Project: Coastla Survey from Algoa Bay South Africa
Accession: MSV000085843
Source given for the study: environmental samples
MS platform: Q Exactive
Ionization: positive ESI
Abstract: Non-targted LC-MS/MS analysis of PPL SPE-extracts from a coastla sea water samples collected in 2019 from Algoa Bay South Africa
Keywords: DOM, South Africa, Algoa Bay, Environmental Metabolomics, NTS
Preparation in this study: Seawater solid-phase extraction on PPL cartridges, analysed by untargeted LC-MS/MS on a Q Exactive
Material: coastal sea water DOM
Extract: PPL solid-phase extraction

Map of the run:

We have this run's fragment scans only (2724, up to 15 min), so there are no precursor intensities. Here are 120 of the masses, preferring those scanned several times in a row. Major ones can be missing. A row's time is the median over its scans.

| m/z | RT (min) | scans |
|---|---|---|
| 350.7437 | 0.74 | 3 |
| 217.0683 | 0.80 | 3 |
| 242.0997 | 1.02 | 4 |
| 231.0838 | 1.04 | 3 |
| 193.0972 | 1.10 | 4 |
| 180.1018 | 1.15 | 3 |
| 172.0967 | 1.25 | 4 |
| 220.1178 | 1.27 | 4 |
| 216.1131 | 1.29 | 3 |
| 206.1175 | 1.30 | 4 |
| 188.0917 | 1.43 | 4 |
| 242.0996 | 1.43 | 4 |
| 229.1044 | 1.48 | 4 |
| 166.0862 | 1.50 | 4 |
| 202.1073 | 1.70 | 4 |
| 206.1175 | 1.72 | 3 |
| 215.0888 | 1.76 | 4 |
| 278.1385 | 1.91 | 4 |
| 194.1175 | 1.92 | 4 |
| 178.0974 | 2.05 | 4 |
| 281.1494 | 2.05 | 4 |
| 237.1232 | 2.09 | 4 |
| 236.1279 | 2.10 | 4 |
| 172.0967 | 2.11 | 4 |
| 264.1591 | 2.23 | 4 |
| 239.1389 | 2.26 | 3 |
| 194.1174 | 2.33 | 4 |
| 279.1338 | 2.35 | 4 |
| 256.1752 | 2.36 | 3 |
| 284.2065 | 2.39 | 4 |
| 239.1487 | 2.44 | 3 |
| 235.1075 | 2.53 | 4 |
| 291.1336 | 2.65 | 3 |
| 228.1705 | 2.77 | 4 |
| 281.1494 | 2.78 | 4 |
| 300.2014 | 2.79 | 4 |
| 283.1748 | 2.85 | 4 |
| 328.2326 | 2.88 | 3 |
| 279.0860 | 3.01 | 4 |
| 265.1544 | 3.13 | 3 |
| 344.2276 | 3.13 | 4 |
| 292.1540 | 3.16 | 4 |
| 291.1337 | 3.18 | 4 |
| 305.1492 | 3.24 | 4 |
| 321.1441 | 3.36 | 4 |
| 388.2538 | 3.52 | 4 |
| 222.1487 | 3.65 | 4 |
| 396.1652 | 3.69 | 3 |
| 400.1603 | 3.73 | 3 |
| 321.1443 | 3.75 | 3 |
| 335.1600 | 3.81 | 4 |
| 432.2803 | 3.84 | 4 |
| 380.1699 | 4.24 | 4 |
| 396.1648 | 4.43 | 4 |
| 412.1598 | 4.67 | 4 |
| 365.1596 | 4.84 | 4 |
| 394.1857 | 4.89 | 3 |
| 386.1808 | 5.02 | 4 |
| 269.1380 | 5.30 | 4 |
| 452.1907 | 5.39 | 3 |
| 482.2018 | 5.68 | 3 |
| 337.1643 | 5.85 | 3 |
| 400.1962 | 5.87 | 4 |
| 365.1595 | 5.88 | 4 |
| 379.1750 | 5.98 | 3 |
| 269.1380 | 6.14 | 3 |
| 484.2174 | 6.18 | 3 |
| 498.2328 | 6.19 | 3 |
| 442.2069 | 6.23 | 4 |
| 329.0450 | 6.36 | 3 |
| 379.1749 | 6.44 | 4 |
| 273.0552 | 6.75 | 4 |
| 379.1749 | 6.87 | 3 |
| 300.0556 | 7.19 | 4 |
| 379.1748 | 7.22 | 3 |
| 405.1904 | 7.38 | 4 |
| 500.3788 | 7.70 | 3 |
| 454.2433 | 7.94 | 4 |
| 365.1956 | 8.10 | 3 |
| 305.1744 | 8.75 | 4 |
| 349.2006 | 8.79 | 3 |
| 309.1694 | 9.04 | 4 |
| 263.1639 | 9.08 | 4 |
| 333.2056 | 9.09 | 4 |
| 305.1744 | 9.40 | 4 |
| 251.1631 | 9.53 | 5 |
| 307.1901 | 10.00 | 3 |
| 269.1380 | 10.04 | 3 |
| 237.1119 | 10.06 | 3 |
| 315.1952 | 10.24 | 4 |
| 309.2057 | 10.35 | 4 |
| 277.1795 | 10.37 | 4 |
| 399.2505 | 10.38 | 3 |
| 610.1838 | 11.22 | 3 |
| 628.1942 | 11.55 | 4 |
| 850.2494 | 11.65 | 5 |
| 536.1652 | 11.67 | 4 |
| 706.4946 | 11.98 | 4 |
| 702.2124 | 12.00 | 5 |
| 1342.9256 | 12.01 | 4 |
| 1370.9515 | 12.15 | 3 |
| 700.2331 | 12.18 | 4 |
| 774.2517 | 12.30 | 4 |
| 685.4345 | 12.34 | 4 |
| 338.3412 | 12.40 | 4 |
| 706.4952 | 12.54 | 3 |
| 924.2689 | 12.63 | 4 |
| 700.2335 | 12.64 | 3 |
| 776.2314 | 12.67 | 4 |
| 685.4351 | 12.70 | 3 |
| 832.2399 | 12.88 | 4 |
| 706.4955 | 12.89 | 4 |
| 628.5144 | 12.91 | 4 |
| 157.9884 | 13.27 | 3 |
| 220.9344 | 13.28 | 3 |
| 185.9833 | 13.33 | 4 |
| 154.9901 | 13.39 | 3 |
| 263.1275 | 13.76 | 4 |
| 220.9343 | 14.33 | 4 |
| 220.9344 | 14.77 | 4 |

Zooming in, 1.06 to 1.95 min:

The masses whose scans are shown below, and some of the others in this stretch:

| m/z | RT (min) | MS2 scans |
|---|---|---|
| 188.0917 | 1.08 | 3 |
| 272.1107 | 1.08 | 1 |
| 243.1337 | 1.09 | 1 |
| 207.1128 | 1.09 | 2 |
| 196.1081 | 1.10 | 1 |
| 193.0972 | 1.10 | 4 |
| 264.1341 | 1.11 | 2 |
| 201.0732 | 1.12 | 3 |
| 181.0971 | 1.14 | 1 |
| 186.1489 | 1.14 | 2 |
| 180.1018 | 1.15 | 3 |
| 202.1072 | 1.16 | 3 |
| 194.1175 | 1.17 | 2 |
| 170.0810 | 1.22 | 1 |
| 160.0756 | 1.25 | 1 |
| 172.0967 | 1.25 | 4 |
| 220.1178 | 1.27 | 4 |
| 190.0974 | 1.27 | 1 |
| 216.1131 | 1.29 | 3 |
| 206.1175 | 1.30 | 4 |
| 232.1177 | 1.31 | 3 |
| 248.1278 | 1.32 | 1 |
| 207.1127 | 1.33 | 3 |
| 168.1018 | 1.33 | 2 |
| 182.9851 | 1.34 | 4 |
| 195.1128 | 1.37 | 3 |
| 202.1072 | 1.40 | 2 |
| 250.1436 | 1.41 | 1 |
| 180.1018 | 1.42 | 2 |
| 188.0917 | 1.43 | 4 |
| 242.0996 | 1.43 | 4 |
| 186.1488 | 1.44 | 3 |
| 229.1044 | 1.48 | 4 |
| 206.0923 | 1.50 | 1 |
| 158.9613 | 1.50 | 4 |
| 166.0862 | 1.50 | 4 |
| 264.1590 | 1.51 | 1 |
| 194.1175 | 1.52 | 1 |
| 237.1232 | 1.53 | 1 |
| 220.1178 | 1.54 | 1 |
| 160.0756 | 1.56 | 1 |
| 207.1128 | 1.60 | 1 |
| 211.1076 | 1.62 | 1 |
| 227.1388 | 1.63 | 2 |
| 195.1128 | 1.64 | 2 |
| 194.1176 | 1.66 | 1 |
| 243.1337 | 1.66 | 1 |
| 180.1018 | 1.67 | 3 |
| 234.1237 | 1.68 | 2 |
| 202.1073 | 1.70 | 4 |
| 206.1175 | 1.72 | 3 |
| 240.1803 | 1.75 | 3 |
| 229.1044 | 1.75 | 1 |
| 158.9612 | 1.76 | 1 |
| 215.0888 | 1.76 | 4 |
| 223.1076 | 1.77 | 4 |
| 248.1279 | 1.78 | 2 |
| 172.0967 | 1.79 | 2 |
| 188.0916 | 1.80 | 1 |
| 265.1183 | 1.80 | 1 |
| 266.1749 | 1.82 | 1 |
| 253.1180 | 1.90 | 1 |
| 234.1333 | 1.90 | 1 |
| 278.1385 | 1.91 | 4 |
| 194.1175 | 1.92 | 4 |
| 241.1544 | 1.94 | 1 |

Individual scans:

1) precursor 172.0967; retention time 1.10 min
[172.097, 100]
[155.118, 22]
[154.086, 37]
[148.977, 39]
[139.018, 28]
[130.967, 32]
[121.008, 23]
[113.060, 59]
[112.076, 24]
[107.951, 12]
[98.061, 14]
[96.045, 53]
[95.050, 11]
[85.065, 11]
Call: Composition C8H14NO3+; not identified further. (p = 0.99).
Assigned peaks:
  172.097 precursor
  154.086 C8H12NO2+ (H2O lost)
  113.060 C6H9O2+ (C2H5NO lost)
  112.076 C6H10NO+ (C2H4O2 lost)
  98.061 C5H8NO+ (C3H6O2 lost)
  96.045 C5H6NO+ (C3H8O2 lost)
  95.050 C6H7O+ (C2H7NO2 lost)
  85.065 C5H9O+ (C3H5NO2 lost)

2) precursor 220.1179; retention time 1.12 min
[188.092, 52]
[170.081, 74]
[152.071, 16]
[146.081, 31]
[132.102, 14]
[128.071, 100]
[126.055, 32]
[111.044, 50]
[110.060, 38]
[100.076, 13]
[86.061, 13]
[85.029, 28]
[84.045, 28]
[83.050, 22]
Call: C9H18NO5+; most likely C9H17NO5 as [M+H]+. No structure assigned. (p = 0.98).
Assigned peaks:
  188.092 C8H14NO4+ (CH4O lost)
  170.081 C8H12NO3+
  152.071 C8H10NO2+
  146.081 C6H12NO3+ (C3H6O2 lost)
  132.102 C6H14NO2+ (C3H4O3 lost)
  128.071 C6H10NO2+ (C3H8O3 lost)
  126.055 C6H8NO2+
  111.044 C6H7O2+
  110.060 C6H8NO+
  100.076 C5H10NO+ (C4H8O4 lost)
  86.061 C4H8NO+ (C5H10O4 lost)
  85.029 C4H5O2+ (C5H13NO3 lost)
  84.045 C4H6NO+ (C5H12O4 lost)
  83.050 C5H7O+ (C4H11NO4 lost)

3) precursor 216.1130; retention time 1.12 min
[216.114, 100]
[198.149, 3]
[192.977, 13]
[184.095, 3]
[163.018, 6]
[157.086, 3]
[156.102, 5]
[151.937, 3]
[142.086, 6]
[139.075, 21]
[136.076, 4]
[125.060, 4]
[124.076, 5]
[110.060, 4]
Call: By mass alone: 139.075 C8H11O2+, 136.076 C8H10NO+, 124.076 C7H10NO+, 110.060 C6H8NO+.

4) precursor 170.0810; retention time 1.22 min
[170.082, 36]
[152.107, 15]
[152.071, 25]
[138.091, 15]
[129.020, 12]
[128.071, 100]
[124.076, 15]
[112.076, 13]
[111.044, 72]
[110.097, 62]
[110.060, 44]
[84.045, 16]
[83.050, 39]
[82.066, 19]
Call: Composition C8H12NO3+; not identified further. May be an in-source fragment. (p = 1.00).
Assigned peaks:
  170.082 precursor
  152.071 C8H10NO2+ (H2O lost)
  128.071 C6H10NO2+ (C2H2O lost)
  124.076 C7H10NO+ (CH2O2 lost)
  112.076 C6H10NO+ (C2H2O2 lost)
  111.044 C6H7O2+ (C2H5NO lost)
  110.060 C6H8NO+ (C2H4O2 lost)
  84.045 C4H6NO+ (C4H6O2 lost)
  83.050 C5H7O+ (C3H5NO2 lost)
  82.066 C5H8N+ (C3H4O3 lost)

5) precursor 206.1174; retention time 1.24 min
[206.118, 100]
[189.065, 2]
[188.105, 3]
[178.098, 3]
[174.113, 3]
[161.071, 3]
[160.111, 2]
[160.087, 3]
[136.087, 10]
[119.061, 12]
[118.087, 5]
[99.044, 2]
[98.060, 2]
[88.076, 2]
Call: Tentative composition C12H16NO2+.

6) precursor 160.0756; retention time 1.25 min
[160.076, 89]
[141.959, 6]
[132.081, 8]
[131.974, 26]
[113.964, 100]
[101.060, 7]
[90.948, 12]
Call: Tentative composition C10H10NO+. Another ion of the same compound would help confirm this. Much of the strong signal is not assigned to this ion.

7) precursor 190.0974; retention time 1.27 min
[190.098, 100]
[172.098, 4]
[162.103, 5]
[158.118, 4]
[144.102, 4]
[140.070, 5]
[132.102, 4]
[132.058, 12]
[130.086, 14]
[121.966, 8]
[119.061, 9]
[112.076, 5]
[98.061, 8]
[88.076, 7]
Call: Tentative composition C10H12N3O+.

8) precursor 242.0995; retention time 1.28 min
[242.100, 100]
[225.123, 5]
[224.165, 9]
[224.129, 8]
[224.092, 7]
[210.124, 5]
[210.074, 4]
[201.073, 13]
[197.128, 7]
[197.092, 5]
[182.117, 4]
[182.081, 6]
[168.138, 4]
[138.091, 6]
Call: Tentative composition C9H17NNaO5+. Another ion of the same compound would help confirm this. (p = 0.73).
Assigned peaks:
  242.100 precursor
  210.074 C8H13NNaO4+ (CH4O lost)
  201.073 C7H14NaO5+ (C2H3N lost)
  182.081 C9H12NO3+
  138.091 C8H12NO+

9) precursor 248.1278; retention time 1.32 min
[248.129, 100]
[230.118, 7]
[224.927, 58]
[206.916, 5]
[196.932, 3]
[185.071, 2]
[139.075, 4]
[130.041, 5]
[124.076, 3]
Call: Tentative composition C14H18NO3+.

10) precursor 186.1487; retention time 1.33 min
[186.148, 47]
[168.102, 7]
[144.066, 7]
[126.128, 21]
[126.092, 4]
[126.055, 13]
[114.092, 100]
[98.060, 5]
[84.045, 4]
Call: C10H20NO2+; most likely C10H19NO2 as [M+H]+. No structure assigned. (p = 0.77).
Assigned peaks:
  186.148 precursor
  126.128 C8H16N+ (C2H4O2 lost)
  126.092 C7H12NO+ (C3H8O lost)
  114.092 C6H12NO+ (C4H8O lost)
  98.060 C5H8NO+ (C5H12O lost)
  84.045 C4H6NO+ (C6H14O lost)

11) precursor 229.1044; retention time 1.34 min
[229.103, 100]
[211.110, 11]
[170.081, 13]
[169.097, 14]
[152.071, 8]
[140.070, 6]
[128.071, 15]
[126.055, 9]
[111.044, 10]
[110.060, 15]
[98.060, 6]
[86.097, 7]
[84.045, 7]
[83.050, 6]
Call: By mass alone: 170.081 C8H12NO3+, 169.097 C8H13N2O2+, 152.071 C8H10NO2+, 110.060 C6H8NO+, 98.060 C5H8NO+.

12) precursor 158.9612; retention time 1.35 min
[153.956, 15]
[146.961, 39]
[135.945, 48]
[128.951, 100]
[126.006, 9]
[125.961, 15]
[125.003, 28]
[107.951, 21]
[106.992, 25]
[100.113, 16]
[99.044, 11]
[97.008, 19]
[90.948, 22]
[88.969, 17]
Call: Reads as inorganic or metal-containing ion. (p = 0.80)

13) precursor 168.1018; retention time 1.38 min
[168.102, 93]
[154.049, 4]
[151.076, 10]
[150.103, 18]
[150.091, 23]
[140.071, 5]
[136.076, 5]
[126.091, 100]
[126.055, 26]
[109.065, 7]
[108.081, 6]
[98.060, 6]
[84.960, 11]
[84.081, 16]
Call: C9H14NO2+; most likely C9H13NO2 as [M+H]+. No structure assigned. (p = 0.86).
Assigned peaks:
  168.102 precursor
  151.076 C9H11O2+ (NH3 lost)
  150.091 C9H12NO+ (H2O lost)
  140.071 C7H10NO2+ (C2H4 lost)
  136.076 C8H10NO+ (CH4O lost)
  126.091 C7H12NO+ (C2H2O lost)
  126.055 C6H8NO2+ (C3H6 lost)
  109.065 C7H9O+ (C2H5NO lost)
  108.081 C7H10N+ (C2H4O2 lost)
  98.060 C5H8NO+ (C4H6O lost)
  84.081 C5H10N+ (C4H4O2 lost)

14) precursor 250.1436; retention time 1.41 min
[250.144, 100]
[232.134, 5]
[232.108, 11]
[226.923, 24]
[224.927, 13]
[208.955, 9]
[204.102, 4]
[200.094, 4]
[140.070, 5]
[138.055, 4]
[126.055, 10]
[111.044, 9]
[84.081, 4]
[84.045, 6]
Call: Tentative composition C14H20NO3+.

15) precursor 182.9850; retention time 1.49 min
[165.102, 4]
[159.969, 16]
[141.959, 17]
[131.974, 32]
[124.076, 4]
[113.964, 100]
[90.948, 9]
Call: Reads as iron adduct ion (FeC5H7N2O2+). This scan alone may not settle the call. (p = 0.84)

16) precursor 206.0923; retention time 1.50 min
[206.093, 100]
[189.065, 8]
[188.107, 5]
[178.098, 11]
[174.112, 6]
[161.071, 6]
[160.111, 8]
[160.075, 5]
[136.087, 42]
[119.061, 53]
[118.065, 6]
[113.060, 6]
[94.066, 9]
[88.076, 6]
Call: Composition C10H12N3O2+; not identified further. (p = 0.99).
Assigned peaks:
  206.093 precursor
  189.065 C10H9N2O2+ (NH3 lost)
  178.098 C9H12N3O+ (CO lost)
  161.071 C9H9N2O+ (CH3NO lost)
  136.087 C7H10N3+ (C3H2O2 lost)
  119.061 C7H7N2+ (C3H5NO2 lost)
  118.065 C8H8N+ (C2H4N2O2 lost)
  113.060 C6H9O2+ (C4H3N3 lost)
  94.066 C6H8N+ (C4H4N2O2 lost)

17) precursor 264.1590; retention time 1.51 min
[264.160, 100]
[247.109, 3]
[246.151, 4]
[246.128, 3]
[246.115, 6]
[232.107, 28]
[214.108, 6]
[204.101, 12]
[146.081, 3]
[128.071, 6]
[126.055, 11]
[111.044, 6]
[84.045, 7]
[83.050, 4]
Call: Tentative composition C15H22NO3+. (p = 0.85).
Assigned peaks:
  264.160 precursor
  204.101 C12H14NO2+ (C3H8O lost)
  146.081 C6H12NO3+ (C9H10 lost)
  128.071 C6H10NO2+ (C9H12O lost)
  126.055 C6H8NO2+ (C9H14O lost)
  111.044 C6H7O2+ (C9H15NO lost)
  84.045 C4H6NO+ (C11H16O2 lost)
  83.050 C5H7O+ (C10H15NO2 lost)

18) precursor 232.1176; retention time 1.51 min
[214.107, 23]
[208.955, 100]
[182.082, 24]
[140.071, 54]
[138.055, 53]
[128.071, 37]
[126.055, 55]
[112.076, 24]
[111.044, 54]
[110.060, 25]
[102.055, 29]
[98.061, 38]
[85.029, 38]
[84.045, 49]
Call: Composition C10H18NO5+; not identified further. (p = 1.00).
Assigned peaks:
  214.107 C10H16NO4+ (H2O lost)
  182.082 C9H12NO3+
  140.071 C7H10NO2+ (C3H8O3 lost)
  138.055 C7H8NO2+
  128.071 C6H10NO2+ (C4H8O3 lost)
  126.055 C6H8NO2+ (C4H10O3 lost)
  112.076 C6H10NO+ (C4H8O4 lost)
  111.044 C6H7O2+ (C4H11NO3 lost)
  110.060 C6H8NO+ (C4H10O4 lost)
  102.055 C4H8NO2+ (C6H10O3 lost)
  98.061 C5H8NO+ (C5H10O4 lost)
  85.029 C4H5O2+ (C6H13NO3 lost)
  84.045 C4H6NO+ (C6H12O4 lost)

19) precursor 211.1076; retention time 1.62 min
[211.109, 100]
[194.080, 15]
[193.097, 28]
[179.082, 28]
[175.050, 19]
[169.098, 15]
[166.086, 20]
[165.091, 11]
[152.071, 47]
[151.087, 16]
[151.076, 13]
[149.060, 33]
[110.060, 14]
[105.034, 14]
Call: Composition C10H15N2O3+; not identified further. (p = 0.99).
Assigned peaks:
  211.109 precursor
  194.080 C10H12NO3+ (NH3 lost)
  193.097 C10H13N2O2+ (H2O lost)
  179.082 C9H11N2O2+ (CH4O lost)
  169.098 C8H13N2O2+ (C2H2O lost)
  166.086 C9H12NO2+ (CH3NO lost)
  152.071 C8H10NO2+ (C2H5NO lost)
  151.087 C8H11N2O+ (C2H4O2 lost)
  151.076 C9H11O2+ (CH4N2O lost)
  149.060 C9H9O2+ (CH6N2O lost)
  110.060 C6H8NO+ (C4H7NO2 lost)
  105.034 C7H5O+ (C3H10N2O2 lost)

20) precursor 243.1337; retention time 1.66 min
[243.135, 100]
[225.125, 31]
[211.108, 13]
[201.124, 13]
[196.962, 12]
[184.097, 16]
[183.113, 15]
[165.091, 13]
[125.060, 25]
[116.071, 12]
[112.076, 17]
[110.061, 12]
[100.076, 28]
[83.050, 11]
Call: Composition C11H19N2O4+; not identified further. (p = 0.98).
Assigned peaks:
  243.135 precursor
  211.108 C10H15N2O3+ (CH4O lost)
  201.124 C9H17N2O3+ (C2H2O lost)
  184.097 C9H14NO3+ (C2H5NO lost)
  183.113 C9H15N2O2+ (C2H4O2 lost)
  165.091 C10H13O2+ (CH6N2O2 lost)
  125.060 C7H9O2+ (C4H10N2O2 lost)
  116.071 C5H10NO2+ (C6H9NO2 lost)
  112.076 C6H10NO+ (C5H9NO3 lost)
  110.061 C6H8NO+ (C5H11NO3 lost)
  100.076 C5H10NO+ (C6H9NO3 lost)
  83.050 C5H7O+ (C6H12N2O3 lost)

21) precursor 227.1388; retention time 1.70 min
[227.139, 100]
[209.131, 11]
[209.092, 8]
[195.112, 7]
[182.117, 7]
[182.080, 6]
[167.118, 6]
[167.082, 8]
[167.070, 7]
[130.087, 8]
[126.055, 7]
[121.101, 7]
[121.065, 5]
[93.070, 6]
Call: Tentative composition C11H19N2O3+. (p = 0.82).
Assigned peaks:
  227.139 precursor
  195.112 C10H15N2O2+ (CH4O lost)
  182.117 C10H16NO2+ (CH3NO lost)
  182.080 C9H12NO3+ (C2H7N lost)
  167.118 C9H15N2O+ (C2H4O2 lost)
  167.082 C8H11N2O2+ (C3H8O lost)
  167.070 C9H11O3+ (C2H8N2 lost)
  130.087 C6H12NO2+ (C5H7NO lost)
  126.055 C6H8NO2+ (C5H11NO lost)
  121.065 C8H9O+ (C3H10N2O2 lost)
  93.070 C7H9+ (C4H10N2O3 lost)

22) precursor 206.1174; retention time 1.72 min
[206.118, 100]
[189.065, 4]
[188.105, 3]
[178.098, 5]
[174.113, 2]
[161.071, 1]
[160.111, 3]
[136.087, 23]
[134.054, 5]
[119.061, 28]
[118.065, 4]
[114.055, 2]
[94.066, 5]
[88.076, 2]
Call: Tentative composition C12H16NO2+.

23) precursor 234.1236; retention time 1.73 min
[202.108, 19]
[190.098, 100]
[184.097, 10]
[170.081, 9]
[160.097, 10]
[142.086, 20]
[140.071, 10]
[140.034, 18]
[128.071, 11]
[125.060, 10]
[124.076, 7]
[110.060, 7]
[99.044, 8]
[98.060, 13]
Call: Tentative composition C12H16N3O2+. (p = 0.88).
Assigned peaks:
  190.098 C10H12N3O+ (C2H4O lost)
  142.086 C7H12NO2+ (C5H4N2 lost)
  140.071 C7H10NO2+ (C5H6N2 lost)
  128.071 C6H10NO2+ (C6H6N2 lost)
  125.060 C7H9O2+ (C5H7N3 lost)
  124.076 C7H10NO+ (C5H6N2O lost)
  110.060 C6H8NO+ (C6H8N2O lost)
  99.044 C5H7O2+ (C7H9N3 lost)
  98.060 C5H8NO+ (C7H8N2O lost)

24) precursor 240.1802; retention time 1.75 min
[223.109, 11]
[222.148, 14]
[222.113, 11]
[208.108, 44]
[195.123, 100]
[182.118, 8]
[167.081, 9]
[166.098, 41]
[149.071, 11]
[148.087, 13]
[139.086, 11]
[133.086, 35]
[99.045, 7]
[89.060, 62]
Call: Tentative composition C10H26NO5+.

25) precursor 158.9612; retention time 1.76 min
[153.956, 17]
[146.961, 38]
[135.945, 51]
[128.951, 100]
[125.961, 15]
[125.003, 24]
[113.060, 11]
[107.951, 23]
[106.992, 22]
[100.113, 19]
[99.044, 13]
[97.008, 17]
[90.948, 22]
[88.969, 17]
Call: Reads as inorganic or metal-containing ion. (p = 0.80)

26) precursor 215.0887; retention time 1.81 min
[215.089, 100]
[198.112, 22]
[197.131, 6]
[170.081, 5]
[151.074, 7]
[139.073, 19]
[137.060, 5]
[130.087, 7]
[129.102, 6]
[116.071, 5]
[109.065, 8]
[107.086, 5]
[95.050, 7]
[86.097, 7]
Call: Neutral losses: CH2O2 + H2O to 151.074.

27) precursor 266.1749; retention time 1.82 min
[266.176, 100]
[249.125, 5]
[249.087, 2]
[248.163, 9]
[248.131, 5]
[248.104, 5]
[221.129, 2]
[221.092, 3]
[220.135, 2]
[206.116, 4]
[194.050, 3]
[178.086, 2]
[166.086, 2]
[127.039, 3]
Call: Composition C15H24NO3+; not identified further.

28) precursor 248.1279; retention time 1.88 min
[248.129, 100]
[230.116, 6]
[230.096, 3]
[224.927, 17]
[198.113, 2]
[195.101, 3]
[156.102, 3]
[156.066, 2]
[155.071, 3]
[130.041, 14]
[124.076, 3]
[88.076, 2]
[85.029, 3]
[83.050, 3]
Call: Tentative composition C14H18NO3+. (p = 0.84).
Assigned peaks:
  248.129 precursor
  198.113 C10H16NO3+ (C4H2 lost)
  195.101 C11H15O3+ (C3H3N lost)
  156.102 C8H14NO2+ (C6H4O lost)
  156.066 C7H10NO3+ (C7H8 lost)
  155.071 C8H11O3+ (C6H7N lost)
  130.041 C9H6O+•
  124.076 C7H10NO+ (C7H8O2 lost)
  88.076 C4H10NO+ (C10H8O2 lost)
  85.029 C4H5O2+ (C10H13NO lost)
  83.050 C5H7O+ (C9H11NO2 lost)

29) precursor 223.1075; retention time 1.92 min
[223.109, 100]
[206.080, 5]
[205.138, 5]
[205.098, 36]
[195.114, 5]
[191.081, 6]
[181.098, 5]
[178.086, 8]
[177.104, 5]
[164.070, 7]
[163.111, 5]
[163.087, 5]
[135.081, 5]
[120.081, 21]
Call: C11H15N2O3+; most likely C11H14N2O3 as [M+H]+. No structure assigned. (p = 0.71).
Assigned peaks:
  223.109 precursor
  205.098 C11H13N2O2+ (H2O lost)
  195.114 C10H15N2O2+ (CO lost)
  191.081 C10H11N2O2+ (CH4O lost)
  181.098 C9H13N2O2+ (C2H2O lost)
  178.086 C10H12NO2+ (CH3NO lost)
  164.070 C9H10NO2+ (C2H5NO lost)
  163.087 C9H11N2O+ (C2H4O2 lost)
  120.081 C8H10N+ (C3H5NO3 lost)

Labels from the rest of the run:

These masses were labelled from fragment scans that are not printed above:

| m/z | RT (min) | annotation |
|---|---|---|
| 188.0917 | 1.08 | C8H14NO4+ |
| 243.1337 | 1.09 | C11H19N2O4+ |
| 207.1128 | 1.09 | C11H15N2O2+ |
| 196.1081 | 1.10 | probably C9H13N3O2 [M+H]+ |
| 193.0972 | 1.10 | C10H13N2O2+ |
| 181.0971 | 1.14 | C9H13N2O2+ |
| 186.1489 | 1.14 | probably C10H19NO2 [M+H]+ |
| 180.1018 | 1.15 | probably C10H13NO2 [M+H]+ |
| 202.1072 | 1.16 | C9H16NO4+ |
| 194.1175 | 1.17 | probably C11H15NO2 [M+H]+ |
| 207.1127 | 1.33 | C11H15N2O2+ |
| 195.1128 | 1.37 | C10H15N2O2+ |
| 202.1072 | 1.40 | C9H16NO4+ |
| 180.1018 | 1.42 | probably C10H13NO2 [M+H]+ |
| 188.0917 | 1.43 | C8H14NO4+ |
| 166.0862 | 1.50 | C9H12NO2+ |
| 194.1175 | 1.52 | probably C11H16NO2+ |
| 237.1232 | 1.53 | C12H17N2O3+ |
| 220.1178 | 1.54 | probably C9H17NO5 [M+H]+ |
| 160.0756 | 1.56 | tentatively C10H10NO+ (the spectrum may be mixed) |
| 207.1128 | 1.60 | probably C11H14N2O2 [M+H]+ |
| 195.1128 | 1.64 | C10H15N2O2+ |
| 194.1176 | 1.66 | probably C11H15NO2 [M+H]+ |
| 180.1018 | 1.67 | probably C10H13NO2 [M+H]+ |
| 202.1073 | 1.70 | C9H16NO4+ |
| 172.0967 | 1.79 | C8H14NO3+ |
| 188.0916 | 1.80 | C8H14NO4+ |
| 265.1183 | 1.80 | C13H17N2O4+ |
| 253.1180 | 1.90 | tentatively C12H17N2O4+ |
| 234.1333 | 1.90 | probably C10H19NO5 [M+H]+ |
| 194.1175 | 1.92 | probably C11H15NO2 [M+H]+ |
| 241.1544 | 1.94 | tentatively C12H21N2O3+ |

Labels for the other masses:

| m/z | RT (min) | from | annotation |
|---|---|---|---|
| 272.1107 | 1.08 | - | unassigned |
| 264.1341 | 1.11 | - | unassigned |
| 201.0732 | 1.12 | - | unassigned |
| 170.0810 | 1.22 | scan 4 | C8H12NO3+ |
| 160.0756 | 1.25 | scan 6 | tentatively C10H10NO+ (the spectrum may be mixed) |
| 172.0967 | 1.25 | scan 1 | C8H14NO3+ |
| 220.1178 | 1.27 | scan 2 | probably C9H17NO5 [M+H]+ |
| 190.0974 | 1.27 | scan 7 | tentatively C10H12N3O+ |
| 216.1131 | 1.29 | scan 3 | unassigned |
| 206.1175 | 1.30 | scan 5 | tentatively C12H16NO2+ |
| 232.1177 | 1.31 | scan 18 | C10H18NO5+ |
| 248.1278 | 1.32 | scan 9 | tentatively C14H18NO3+ |
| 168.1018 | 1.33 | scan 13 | probably C9H13NO2 [M+H]+ |
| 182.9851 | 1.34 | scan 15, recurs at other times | probably an iron adduct ion (perhaps background, or a peak's tail) |
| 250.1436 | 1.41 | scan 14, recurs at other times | tentatively C14H20NO3+ (perhaps background, or a peak's tail) |
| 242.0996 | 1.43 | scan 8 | tentatively C9H17NNaO5+ |
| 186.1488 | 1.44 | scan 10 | probably C10H19NO2 [M+H]+ |
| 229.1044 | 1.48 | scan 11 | unassigned |
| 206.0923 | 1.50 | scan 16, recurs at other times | C10H12N3O2+ (perhaps background, or a peak's tail) |
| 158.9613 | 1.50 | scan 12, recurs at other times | probably an inorganic or metal-containing ion (perhaps background, or a peak's tail) |
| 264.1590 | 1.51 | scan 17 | tentatively C15H22NO3+ |
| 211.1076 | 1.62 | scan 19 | C10H15N2O3+ |
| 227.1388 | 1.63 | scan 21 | tentatively C11H19N2O3+ |
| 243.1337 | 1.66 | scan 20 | C11H19N2O4+ |
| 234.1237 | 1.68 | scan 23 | tentatively C12H16N3O2+ |
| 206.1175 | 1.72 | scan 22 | tentatively C12H16NO2+ |
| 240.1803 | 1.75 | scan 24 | tentatively C10H26NO5+ |
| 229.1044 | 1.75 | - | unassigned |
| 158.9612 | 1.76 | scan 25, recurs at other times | probably an inorganic or metal-containing ion (perhaps background, or a peak's tail) |
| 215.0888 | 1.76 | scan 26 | unassigned |
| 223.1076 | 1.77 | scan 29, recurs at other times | probably C11H14N2O3 [M+H]+ (perhaps background, or a peak's tail) |
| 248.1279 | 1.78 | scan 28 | tentatively C14H18NO3+ |
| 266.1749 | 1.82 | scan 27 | probably C15H24NO3+ |
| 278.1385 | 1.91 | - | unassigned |